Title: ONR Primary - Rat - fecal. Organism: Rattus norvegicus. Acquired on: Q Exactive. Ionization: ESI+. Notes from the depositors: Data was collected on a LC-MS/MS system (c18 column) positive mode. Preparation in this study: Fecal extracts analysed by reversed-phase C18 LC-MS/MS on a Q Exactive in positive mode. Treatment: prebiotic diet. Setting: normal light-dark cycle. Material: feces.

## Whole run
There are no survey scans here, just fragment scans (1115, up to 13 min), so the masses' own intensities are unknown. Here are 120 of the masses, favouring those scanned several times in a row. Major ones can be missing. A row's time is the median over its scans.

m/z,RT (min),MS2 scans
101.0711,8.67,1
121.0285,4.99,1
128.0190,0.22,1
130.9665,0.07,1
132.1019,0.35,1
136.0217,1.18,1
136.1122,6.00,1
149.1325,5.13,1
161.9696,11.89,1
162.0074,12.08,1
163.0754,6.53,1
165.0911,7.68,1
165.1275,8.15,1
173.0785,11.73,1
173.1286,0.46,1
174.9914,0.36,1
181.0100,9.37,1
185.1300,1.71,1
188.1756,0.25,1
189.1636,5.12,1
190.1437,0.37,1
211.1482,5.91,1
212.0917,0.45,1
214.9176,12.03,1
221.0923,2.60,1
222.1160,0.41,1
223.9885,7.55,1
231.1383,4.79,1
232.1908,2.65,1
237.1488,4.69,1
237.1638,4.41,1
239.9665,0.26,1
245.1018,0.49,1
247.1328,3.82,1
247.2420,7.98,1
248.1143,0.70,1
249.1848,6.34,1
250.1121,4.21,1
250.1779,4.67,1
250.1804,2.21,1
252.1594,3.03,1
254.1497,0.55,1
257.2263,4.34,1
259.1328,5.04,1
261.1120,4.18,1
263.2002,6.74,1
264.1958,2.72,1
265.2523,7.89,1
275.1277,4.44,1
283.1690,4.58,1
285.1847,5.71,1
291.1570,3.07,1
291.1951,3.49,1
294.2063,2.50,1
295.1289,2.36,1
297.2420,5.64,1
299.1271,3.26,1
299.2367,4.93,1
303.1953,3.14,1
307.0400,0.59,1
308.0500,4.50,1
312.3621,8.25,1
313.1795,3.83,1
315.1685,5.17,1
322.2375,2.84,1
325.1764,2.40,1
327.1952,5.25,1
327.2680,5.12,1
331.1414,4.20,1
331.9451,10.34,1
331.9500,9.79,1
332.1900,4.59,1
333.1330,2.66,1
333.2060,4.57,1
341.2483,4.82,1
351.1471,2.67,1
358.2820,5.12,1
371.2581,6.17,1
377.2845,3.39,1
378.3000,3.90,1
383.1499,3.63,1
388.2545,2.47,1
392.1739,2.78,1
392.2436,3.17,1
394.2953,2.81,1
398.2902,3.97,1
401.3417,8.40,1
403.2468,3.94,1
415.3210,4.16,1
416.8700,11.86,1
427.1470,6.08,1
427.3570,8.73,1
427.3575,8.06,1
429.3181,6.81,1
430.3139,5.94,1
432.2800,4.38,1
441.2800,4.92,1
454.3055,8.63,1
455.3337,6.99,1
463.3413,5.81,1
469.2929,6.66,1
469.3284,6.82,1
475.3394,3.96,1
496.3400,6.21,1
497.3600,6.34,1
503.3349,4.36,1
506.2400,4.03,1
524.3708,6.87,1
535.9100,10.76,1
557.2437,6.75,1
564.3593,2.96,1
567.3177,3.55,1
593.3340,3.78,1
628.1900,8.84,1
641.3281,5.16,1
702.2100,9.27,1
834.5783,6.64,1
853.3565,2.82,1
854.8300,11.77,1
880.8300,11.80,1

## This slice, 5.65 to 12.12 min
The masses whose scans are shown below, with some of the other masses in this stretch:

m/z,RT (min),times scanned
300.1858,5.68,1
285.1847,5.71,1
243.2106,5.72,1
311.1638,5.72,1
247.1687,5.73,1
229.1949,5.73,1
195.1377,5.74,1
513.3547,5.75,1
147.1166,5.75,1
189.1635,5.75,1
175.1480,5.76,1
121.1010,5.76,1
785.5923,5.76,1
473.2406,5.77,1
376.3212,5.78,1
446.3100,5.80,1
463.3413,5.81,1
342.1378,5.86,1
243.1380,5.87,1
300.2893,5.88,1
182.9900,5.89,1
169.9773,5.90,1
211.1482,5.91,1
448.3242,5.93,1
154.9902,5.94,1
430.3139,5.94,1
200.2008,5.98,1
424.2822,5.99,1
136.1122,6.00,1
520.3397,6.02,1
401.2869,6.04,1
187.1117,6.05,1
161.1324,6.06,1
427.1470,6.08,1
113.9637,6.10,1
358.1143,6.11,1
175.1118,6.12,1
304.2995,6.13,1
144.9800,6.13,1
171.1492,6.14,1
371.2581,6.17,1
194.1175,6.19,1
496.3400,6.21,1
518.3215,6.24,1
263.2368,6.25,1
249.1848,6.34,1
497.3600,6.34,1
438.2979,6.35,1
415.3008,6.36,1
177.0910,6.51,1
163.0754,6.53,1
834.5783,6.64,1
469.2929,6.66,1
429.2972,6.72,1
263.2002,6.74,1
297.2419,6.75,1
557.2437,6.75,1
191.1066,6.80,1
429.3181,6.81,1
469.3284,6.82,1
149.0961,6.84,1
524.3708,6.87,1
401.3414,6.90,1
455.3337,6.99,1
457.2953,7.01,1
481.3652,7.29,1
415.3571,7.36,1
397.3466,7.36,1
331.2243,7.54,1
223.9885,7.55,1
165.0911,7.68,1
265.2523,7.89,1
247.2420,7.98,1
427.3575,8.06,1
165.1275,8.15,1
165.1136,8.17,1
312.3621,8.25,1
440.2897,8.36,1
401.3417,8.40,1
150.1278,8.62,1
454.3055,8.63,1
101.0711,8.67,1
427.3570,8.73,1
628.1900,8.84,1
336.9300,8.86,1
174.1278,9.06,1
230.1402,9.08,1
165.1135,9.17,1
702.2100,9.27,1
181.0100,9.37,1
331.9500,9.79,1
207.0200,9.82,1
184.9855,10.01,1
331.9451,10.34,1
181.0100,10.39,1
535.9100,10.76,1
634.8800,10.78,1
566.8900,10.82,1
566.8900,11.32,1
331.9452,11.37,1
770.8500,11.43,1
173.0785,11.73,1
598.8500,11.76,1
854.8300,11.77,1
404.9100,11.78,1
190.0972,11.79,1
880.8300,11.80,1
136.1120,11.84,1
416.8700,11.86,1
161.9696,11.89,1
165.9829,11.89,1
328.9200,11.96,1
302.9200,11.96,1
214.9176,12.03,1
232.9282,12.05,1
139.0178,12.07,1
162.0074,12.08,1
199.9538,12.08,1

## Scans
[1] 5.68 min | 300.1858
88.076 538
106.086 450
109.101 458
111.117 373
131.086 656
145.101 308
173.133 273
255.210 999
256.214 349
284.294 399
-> Small ions: 111.117 C8H15+, 109.101 C8H13+, 106.086 C4H12NO2+, 88.076 C4H10NO+.

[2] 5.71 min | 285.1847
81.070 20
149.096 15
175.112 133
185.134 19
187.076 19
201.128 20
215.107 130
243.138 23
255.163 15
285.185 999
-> Composition C19H25O2+; not identified further.
Peak assignments:
  81.070: C6H9+
  149.096: C10H13O+
  175.112: C12H15O+
  185.134: C14H17+
  187.076: C12H11O2+
  201.128: C14H17O+
  215.107: C14H15O2+
  243.138: C16H19O2+
  285.185: precursor
Ranked candidates for C19H26O3 [M+H-H2O]+:
  COc1cc2c(cc1C)C(=O)CC1C(C)(C)CCCC1(O)C2, p=6%
  COc1cc2c(cc1C)CCC1C(C)(C(=O)O)CCCC21C, p=5%
  10,12-dihydroxy-7-oxo-20-norabieta-8,11,13-triene, CC(C)c1cc2c(cc1O)C1(O)CCCC(C)(C)C1CC2=O, p=4%
  none of these, p=85%

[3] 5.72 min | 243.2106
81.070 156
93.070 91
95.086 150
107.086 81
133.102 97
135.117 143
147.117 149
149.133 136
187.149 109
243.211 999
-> Composition C18H27+; not identified further.
Peak assignments:
  81.070: C6H9+
  93.070: C7H9+
  95.086: C7H11+
  107.086: C8H11+
  133.102: C10H13+
  135.117: C10H15+
  147.117: C11H15+
  149.133: C11H17+
  187.149: C14H19+
  243.211: precursor

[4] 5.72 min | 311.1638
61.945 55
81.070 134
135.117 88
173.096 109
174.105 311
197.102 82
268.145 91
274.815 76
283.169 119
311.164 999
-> Ion formula probably C20H23O3+.
Peak assignments:
  81.070: C6H9+
  135.117: C10H15+
  173.096: C12H13O+
  174.105: C12H14O+•
  268.145: C18H20O2+•
  283.169: C19H23O2+
  311.164: precursor

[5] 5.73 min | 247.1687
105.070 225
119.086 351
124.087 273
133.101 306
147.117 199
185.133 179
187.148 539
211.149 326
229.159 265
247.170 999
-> Composition C16H23O2+; not identified further.
Peak assignments:
  105.070: C8H9+
  119.086: C9H11+
  133.101: C10H13+
  147.117: C11H15+
  185.133: C14H17+
  187.148: C14H19+
  211.149: C16H19+
  229.159: C16H21O+
  247.170: precursor

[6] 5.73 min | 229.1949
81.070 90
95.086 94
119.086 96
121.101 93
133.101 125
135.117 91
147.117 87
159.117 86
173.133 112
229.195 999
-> Composition C17H25+; not identified further.
Peak assignments:
  81.070: C6H9+
  95.086: C7H11+
  119.086: C9H11+
  121.101: C9H13+
  133.101: C10H13+
  135.117: C10H15+
  147.117: C11H15+
  159.117: C12H15+
  173.133: C13H17+
  229.195: precursor

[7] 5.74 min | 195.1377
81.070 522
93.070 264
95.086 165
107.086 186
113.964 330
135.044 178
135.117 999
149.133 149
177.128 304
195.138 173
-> Ion C12H19O2+, likely [M+H]+ of C12H18O2; structure open.
Peak assignments:
  81.070: C6H9+
  93.070: C7H9+
  95.086: C7H11+
  107.086: C8H11+
  135.117: C10H15+
  149.133: C11H17+
  177.128: C12H17O+
  195.138: precursor

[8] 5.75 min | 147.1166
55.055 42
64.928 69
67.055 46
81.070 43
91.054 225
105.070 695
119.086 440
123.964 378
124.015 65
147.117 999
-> Composition C11H15+; not identified further.
Peak assignments:
  55.055: C4H7+
  67.055: C5H7+
  81.070: C6H9+
  91.054: C7H7+
  105.070: C8H9+
  119.086: C9H11+
  147.117: precursor

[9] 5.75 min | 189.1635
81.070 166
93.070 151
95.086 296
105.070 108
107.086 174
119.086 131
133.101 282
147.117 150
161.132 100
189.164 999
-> Composition C14H21+; not identified further.
Peak assignments:
  81.070: C6H9+
  93.070: C7H9+
  95.086: C7H11+
  105.070: C8H9+
  107.086: C8H11+
  119.086: C9H11+
  133.101: C10H13+
  147.117: C11H15+
  161.132: C12H17+
  189.164: precursor

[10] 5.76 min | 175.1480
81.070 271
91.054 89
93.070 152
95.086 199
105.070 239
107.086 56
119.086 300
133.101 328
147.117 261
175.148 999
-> Composition C13H19+; not identified further. Possibly formed in the source.
Peak assignments:
  81.070: C6H9+
  91.054: C7H7+
  93.070: C7H9+
  95.086: C7H11+
  105.070: C8H9+
  107.086: C8H11+
  119.086: C9H11+
  133.101: C10H13+
  147.117: C11H15+
  175.148: precursor

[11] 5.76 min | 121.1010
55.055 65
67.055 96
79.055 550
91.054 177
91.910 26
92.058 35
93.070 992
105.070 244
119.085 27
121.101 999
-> Composition C9H13+; not identified further.
Peak assignments:
  55.055: C4H7+
  67.055: C5H7+
  79.055: C6H7+
  91.054: C7H7+
  93.070: C7H9+
  105.070: C8H9+
  121.101: precursor

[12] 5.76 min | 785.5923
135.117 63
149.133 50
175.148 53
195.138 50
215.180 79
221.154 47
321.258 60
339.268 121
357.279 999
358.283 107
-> Composition C48H81O8+; not identified further. Likely class: Steroids and steroid derivatives.
Peak assignments:
  135.117: C10H15+
  149.133: C11H17+
  175.148: C13H19+
  195.138: C12H19O2+
  215.180: C16H23+
  221.154: C14H21O2+
  321.258: C24H33+
  339.268: C24H35O+
  357.279: C24H37O2+

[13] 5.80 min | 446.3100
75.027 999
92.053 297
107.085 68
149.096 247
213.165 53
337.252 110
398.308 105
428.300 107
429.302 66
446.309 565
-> Ion formula probably C27H44NO2S+.
Peak assignments:
  75.027: C3H7S+
  92.053: C3H10NS+
  107.085: C8H11+
  149.096: C10H13O+
  337.252: C24H33O+
  428.300: C27H42NOS+
  446.309: precursor
Ranked candidates for C27H45NO3S [M+H-H2O]+:
  CSCCNC(=O)CCC(C)C1CCC2C3C(=O)CC4CC(O)CCC4(C)C3CCC12C (in silico), p=14%
  none of these, p=86%

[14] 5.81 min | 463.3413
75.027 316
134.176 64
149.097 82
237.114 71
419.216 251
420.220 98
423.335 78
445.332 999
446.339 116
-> Mass differences fit H2O to 445.332. Small ions: 149.097 C10H13O+.

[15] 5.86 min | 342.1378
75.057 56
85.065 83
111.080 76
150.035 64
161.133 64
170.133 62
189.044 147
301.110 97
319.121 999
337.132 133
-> Small ions: 161.133 C12H17+, 85.065 C5H9O+.

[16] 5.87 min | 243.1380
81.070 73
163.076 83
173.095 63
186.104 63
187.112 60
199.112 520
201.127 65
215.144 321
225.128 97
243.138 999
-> Composition C16H19O2+; not identified further.
Peak assignments:
  81.070: C6H9+
  163.076: C10H11O2+
  186.104: C13H14O+•
  187.112: C13H15O+
  199.112: C14H15O+
  201.127: C14H17O+
  215.144: C15H19O+
  225.128: C16H17O+
  243.138: precursor

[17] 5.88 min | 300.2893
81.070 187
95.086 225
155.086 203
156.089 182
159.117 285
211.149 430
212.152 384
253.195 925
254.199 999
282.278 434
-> Composition C18H38NO2+; not identified further. Some main peaks are unassigned, so the spectrum may be mixed.

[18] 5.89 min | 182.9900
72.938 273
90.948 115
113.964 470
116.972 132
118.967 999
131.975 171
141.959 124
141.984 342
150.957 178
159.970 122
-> Reads as inorganic or metal-containing ion.

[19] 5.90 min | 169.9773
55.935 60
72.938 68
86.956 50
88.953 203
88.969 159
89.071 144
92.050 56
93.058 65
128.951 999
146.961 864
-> Reads as inorganic or metal-containing ion.

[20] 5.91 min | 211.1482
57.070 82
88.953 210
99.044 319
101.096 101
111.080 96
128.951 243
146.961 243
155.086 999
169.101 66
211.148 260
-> Composition C16H19+; not identified further. A better scan would help confirm this.

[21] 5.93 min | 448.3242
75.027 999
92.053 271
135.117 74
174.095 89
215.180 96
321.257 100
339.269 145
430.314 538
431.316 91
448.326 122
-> Level 3: related to the [M+H-H2O]+ ion of Met-CDCA, CSCCC(NC(=O)CCC(C)C1CCC2C3C(O)CC4CC(O)CCC4(C)C3CCC12C)C(=O)O, with -C2H2O2 (-58.0055 Da). Ion formula C27H46NO2S+. The scaffold is a hypothesis.
Peak assignments:
  75.027: C3H7S+
  92.053: C3H10NS+
  135.117: C10H15+
  174.095: C8H16NOS+
  215.180: C16H23+
  321.257: C24H33+
  339.269: C24H35O+
  430.314: C27H44NOS+
  448.326: precursor

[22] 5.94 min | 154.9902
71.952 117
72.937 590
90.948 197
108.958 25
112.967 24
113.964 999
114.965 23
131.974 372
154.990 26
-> Reads as inorganic or metal-containing ion.

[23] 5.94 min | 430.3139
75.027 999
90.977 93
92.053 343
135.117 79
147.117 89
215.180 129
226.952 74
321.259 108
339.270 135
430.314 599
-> Ion C27H44NOS+, likely [M+H-2H2O]+ of C27H47NO3S; structure open. A better scan would help confirm this.
Peak assignments:
  75.027: C3H7S+
  92.053: C3H10NS+
  135.117: C10H15+
  147.117: C11H15+
  215.180: C16H23+
  321.259: C24H33+
  339.270: C24H35O+
  430.314: precursor
Ranked candidates for C27H47NO3S [M+H-2H2O]+:
  CSCCNC(=O)CCC(C)C1CCC2C3C(O)CC4CC(O)CCC4(C)C3CCC12C, p=17%
  CSCCNC(=O)CCC(C)C1CCC2C3CC(O)C4CC(O)CCC4(C)C3CCC12C (in silico), p=8%
  CSCCNC(=O)CCC(C)C1CCC2C3CCC4CC(O)CCC4(C)C3CC(O)C12C, p=3%
  none of these, p=72%

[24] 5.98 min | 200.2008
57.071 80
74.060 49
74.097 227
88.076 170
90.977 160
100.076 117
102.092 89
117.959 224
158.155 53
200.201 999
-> Ion C12H26NO+, likely [M+H]+ of C12H25NO; structure open.
Peak assignments:
  57.071: C4H9+
  74.060: C3H8NO+
  74.097: C4H12N+
  88.076: C4H10NO+
  100.076: C5H10NO+
  102.092: C5H12NO+
  158.155: C9H20NO+
  200.201: precursor
Ranked candidates for C12H25NO [M+H]+:
  N,N-diethyloctanamide, CCCCCCCC(=O)N(CC)CC, p=34%
  N-methyl-N-propyloctanamide, CCCCCCCC(=O)N(C)CCC, p=8%
  Dodecanamide, CCCCCCCCCCCC(N)=O, p=3%
  none of these, p=55%

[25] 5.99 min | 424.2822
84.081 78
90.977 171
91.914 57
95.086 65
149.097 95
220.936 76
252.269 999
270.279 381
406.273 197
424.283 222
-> Ion C20H43NO6P+, likely [M+H]+ of C20H42NO6P; structure open.
Peak assignments:
  84.081: C5H10N+
  95.086: C7H11+
  149.097: C10H13O+
  252.269: C17H34N+
  270.279: C17H36NO+
  406.273: C20H41NO5P+
  424.283: precursor

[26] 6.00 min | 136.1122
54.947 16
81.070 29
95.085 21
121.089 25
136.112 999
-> Composition C9H14N+; not identified further.
Peak assignments:
  81.070: C6H9+
  95.085: C7H11+
  121.089: C8H11N+•
  136.112: precursor

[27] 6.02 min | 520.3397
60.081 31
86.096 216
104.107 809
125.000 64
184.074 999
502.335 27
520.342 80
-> lysophosphatidylcholine; LPC 18:2; C26H50NO7P; [M+H]+. Double-bond position and branching are not determined.
Peak assignments:
  86.096: C5H12N+
  104.107: C5H14NO+
  125.000: C2H6O4P+
  184.074: C5H15NO4P+
  520.342: precursor

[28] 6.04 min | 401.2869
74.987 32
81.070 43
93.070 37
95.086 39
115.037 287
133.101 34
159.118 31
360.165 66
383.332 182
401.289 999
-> Ion C20H42NaO6+, likely [M+Na]+ of C20H42O6; structure open. A better scan would help confirm this.
Peak assignments:
  81.070: C6H9+
  93.070: C7H9+
  95.086: C7H11+
  115.037: C3H8NaO3+
  133.101: C10H13+
  159.118: C12H15+
  401.289: precursor

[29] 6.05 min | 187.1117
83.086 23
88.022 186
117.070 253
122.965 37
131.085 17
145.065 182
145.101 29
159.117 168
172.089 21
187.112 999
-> Composition C13H15O+; not identified further.
Peak assignments:
  83.086: C6H11+
  117.070: C9H9+
  131.085: C10H11+
  145.065: C10H9O+
  145.101: C11H13+
  159.117: C12H15+
  187.112: precursor

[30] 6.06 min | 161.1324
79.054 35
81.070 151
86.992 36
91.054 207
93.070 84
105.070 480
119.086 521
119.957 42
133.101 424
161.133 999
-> Composition C12H17+; not identified further.
Peak assignments:
  79.054: C6H7+
  81.070: C6H9+
  91.054: C7H7+
  93.070: C7H9+
  105.070: C8H9+
  119.086: C9H11+
  133.101: C10H13+
  161.133: precursor

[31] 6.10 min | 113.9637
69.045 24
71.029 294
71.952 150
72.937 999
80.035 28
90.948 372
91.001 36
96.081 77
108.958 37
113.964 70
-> Reads as iron adduct ion (FeC2H4NO+).

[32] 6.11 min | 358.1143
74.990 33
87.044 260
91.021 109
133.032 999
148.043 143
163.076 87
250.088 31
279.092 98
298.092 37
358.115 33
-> Small ions: 87.044 C4H7O2+. Formula candidates: C16H24NO4S2+, score 0.37.

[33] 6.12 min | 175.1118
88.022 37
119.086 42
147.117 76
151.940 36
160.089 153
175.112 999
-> Composition C12H15O+; not identified further.
Peak assignments:
  119.086: C9H11+
  147.117: C11H15+
  160.089: C11H12O+•
  175.112: precursor
Ranked candidates for C12H14O [M+H]+:
  4,5,6,7-tetramethyl-1-benzofuran, Cc1c(C)c(C)c2occc2c1C, p=6%
  2,3,4,7-tetramethyl-1-benzofuran, Cc1oc2c(C)ccc(C)c2c1C, p=6%
  none of these, p=88%

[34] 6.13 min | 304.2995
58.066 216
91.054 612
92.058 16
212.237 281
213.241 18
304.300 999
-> [M]+ of C21H38N; probably Benzododecinium, CCCCCCCCCCCC[N+](C)(C)Cc1ccccc1 or a near isomer.
Peak assignments:
  58.066: C3H8N+
  91.054: C7H7+
  212.237: C14H30N+
  304.300: precursor

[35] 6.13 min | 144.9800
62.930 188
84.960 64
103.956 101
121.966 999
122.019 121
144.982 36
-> Reads as inorganic or metal-containing ion.

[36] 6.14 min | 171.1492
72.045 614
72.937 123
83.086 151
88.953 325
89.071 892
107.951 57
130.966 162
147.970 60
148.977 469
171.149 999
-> Composition C9H19N2O+; not identified further.
Peak assignments:
  72.045: C3H6NO+
  83.086: C6H11+
  89.071: C3H9N2O+
  171.149: precursor
Ranked candidates for C9H18N2O [M+H]+:
  3-Cyclohexyl-1,1-dimethylurea, CN(C)C(=O)NC1CCCCC1, p=38%
  none of these, p=62%

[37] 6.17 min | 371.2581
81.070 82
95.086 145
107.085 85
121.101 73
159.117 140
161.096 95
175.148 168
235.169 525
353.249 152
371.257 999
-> [M+H]+ of C24H34O3, probably 3-oxochola-4,6-dien-24-oate, CC(CCC(=O)O)C1CCC2C3C=CC4=CC(=O)CCC4(C)C3CCC12C.
Peak assignments:
  81.070: C6H9+
  95.086: C7H11+
  107.085: C8H11+
  121.101: C9H13+
  159.117: C12H15+
  161.096: C11H13O+
  175.148: C13H19+
  235.169: C15H23O2+
  353.249: C24H33O2+
  371.257: precursor
Ranked candidates for C24H34O3 [M+H]+:
  3-oxochola-4,6-dien-24-oate, CC(CCC(=O)O)C1CCC2C3C=CC4=CC(=O)CCC4(C)C3CCC12C, p=85%
  none of these, p=15%

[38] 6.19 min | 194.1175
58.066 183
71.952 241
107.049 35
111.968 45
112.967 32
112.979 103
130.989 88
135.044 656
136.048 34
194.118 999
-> Ion C11H16NO2+, likely [M]+ of C11H16NO2; structure open.
Peak assignments:
  58.066: C3H8N+
  107.049: C7H7O+
  135.044: C8H7O2+
  194.118: precursor
Ranked candidates for C11H16NO2 [M]+:
  (4-carboxyphenyl)methyl-trimethylazanium, C[N+](C)(C)Cc1ccc(C(=O)O)cc1, p=48%
  (3-carboxyphenyl)methyl-trimethylazanium, C[N+](C)(C)Cc1cccc(C(=O)O)c1, p=3%
  none of these, p=49%

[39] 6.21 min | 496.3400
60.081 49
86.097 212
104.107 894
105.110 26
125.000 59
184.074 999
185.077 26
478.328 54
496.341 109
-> LPC 16:0, C24H50NO7P, [M+H]+; lysophosphatidylcholine by its class-specific fragments.
Peak assignments:
  60.081: C3H10N+
  86.097: C5H12N+
  104.107: C5H14NO+
  125.000: C2H6O4P+
  184.074: C5H15NO4P+
  478.328: C24H49NO6P+
  496.341: precursor

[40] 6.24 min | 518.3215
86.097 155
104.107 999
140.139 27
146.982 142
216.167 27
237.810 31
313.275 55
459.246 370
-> Appears at about the same time as scan 39, and the two masses fit one molecule, C24H50NO7P, as [M+H]+ there and [M+Na]+ here. LPC 16:0, C24H50NO7P, [M+Na]+ (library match). Branching and the place of the chain on the backbone are not determined.
Peak assignments:
  86.097: C5H12N+
  104.107: C5H14NO+
  146.982: C2H5NaO4P+
  313.275: C19H37O3+

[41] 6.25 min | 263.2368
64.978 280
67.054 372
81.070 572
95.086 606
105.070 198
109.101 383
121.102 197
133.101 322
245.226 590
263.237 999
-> Composition C18H31O+; not identified further. Likely class: Fatty Acyls.
Peak assignments:
  67.054: C5H7+
  81.070: C6H9+
  95.086: C7H11+
  105.070: C8H9+
  109.101: C8H13+
  121.102: C9H13+
  133.101: C10H13+
  245.226: C18H29+
  263.237: precursor

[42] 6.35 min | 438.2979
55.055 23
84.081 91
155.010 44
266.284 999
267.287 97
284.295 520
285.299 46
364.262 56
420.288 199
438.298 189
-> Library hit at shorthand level: LPE O-16:1 | C21H44NO6P | [M+H]+.
Peak assignments:
  84.081: C5H10N+
  155.010: C3H8O5P+
  266.284: C18H36N+
  284.295: C18H38NO+
  364.262: C18H39NO4P+
  420.288: C21H43NO5P+
  438.298: precursor

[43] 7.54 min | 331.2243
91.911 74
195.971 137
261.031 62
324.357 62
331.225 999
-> Composition C19H32NaO3+; not identified further. Another ion of the same compound would help confirm this.

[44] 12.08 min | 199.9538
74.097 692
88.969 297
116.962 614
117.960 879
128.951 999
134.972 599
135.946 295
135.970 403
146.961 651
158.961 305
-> Reads as inorganic or metal-containing ion.

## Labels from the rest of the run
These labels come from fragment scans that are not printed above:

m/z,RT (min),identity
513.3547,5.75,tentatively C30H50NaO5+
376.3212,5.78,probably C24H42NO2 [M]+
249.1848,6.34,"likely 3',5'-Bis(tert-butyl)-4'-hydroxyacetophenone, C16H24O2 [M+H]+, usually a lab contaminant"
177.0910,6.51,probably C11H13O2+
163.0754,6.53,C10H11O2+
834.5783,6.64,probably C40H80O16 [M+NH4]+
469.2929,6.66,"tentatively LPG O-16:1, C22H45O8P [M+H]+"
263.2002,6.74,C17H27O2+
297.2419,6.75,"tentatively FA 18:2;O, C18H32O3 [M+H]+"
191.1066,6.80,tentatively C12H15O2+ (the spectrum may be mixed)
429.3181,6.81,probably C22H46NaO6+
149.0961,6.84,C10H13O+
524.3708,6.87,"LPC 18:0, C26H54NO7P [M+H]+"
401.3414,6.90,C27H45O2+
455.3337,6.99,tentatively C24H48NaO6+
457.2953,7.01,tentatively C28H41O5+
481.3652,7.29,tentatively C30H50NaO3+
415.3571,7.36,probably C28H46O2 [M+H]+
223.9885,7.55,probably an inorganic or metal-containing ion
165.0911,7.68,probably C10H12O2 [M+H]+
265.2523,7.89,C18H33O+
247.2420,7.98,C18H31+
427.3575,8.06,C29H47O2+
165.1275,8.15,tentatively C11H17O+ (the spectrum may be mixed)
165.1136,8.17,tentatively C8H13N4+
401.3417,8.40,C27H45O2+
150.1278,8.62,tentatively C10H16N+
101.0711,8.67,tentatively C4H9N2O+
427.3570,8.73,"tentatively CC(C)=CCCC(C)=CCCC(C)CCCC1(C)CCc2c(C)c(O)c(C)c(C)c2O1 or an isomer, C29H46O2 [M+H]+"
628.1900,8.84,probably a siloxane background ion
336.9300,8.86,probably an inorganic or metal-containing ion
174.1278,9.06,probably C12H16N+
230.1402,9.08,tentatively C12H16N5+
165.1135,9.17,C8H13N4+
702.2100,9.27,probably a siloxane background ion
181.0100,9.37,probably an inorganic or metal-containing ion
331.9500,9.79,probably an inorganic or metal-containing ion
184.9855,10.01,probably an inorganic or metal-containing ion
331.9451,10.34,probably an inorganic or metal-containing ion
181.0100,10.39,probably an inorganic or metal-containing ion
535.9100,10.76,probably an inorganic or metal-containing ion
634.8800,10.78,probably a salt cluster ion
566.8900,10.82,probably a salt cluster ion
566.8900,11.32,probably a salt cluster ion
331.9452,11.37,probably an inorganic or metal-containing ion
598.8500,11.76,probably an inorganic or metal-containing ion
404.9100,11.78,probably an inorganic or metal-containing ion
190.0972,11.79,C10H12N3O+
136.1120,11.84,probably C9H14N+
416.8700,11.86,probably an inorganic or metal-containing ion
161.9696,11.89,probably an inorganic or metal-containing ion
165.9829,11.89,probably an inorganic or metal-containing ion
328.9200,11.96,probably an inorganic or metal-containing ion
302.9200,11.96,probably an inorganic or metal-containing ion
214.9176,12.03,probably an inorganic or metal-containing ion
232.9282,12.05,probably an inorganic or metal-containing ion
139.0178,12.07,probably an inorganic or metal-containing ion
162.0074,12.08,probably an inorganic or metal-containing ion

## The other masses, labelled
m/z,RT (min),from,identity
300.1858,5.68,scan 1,unlabelled
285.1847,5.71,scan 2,C19H25O2+
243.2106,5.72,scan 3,C18H27+
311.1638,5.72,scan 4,tentatively C20H23O3+
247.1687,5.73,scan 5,C16H23O2+
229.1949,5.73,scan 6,C17H25+
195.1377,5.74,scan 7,probably C12H18O2 [M+H]+
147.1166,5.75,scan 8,C11H15+
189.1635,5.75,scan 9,C14H21+
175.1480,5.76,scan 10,C13H19+
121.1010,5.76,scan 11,C9H13+
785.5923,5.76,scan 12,C48H81O8+
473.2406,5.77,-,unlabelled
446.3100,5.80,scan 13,tentatively C27H44NO2S+
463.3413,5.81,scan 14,unlabelled
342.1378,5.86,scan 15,unlabelled
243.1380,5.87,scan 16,C16H19O2+
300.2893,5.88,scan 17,probably C18H38NO2+ (the spectrum may be mixed)
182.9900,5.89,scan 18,probably an inorganic or metal-containing ion
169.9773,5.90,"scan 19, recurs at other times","probably an inorganic or metal-containing ion (perhaps background, or a peak's tail)"
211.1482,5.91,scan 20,probably C16H19+
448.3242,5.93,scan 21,C27H46NO2S+
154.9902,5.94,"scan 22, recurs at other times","probably an inorganic or metal-containing ion (perhaps background, or a peak's tail)"
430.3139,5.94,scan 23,probably C27H47NO3S [M+H-2H2O]+
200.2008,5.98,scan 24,probably C12H25NO [M+H]+
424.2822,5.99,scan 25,probably C20H42NO6P [M+H]+
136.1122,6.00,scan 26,C9H14N+
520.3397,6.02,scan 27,"LPC 18:2, C26H50NO7P [M+H]+"
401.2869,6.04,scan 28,probably C20H42O6 [M+Na]+
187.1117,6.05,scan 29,C13H15O+
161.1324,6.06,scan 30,C12H17+
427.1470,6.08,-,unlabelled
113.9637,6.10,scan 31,probably an iron adduct ion
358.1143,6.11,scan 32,unlabelled
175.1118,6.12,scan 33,C12H15O+
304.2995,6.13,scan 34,"likely Benzododecinium or an isomer, C21H38N [M]+, usually a lab contaminant"
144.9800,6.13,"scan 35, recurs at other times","probably an inorganic or metal-containing ion (perhaps background, or a peak's tail)"
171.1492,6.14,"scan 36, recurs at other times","C9H19N2O+ (perhaps background, or a peak's tail)"
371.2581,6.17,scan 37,"likely 3-oxochola-4,6-dien-24-oate, C24H34O3 [M+H]+"
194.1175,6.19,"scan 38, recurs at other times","probably C11H16NO2 [M]+ (perhaps background, or a peak's tail)"
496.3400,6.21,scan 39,"LPC 16:0, C24H50NO7P [M+H]+"
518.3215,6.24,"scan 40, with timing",probably [M+Na]+ of the molecule that gives 496.3400 (LPC 16:0)
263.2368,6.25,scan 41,C18H31O+
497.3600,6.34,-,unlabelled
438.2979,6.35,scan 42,"putatively LPE O-16:1, C21H44NO6P [M+H]+"
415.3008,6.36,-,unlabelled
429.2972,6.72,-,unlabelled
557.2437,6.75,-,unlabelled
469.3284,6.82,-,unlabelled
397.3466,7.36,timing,probably [M+H-H2O]+ of the molecule that gives 415.3571 (C28H46O2)
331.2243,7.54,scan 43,probably C19H32NaO3+
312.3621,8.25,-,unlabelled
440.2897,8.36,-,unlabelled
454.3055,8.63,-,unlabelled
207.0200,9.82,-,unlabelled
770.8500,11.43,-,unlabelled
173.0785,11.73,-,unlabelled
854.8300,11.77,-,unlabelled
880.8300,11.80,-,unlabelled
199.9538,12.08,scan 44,probably an inorganic or metal-containing ion

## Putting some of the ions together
- At 6.21 min, 2 masses probably come from one molecule, LPC 16:0 (C24H50NO7P): 496.3400 [M+H]+ and 518.3215 [M+Na]+.
- At 7.36 min, 2 masses probably come from one molecule, C28H46O2: 415.3571 [M+H]+ and 397.3466 [M+H-H2O]+.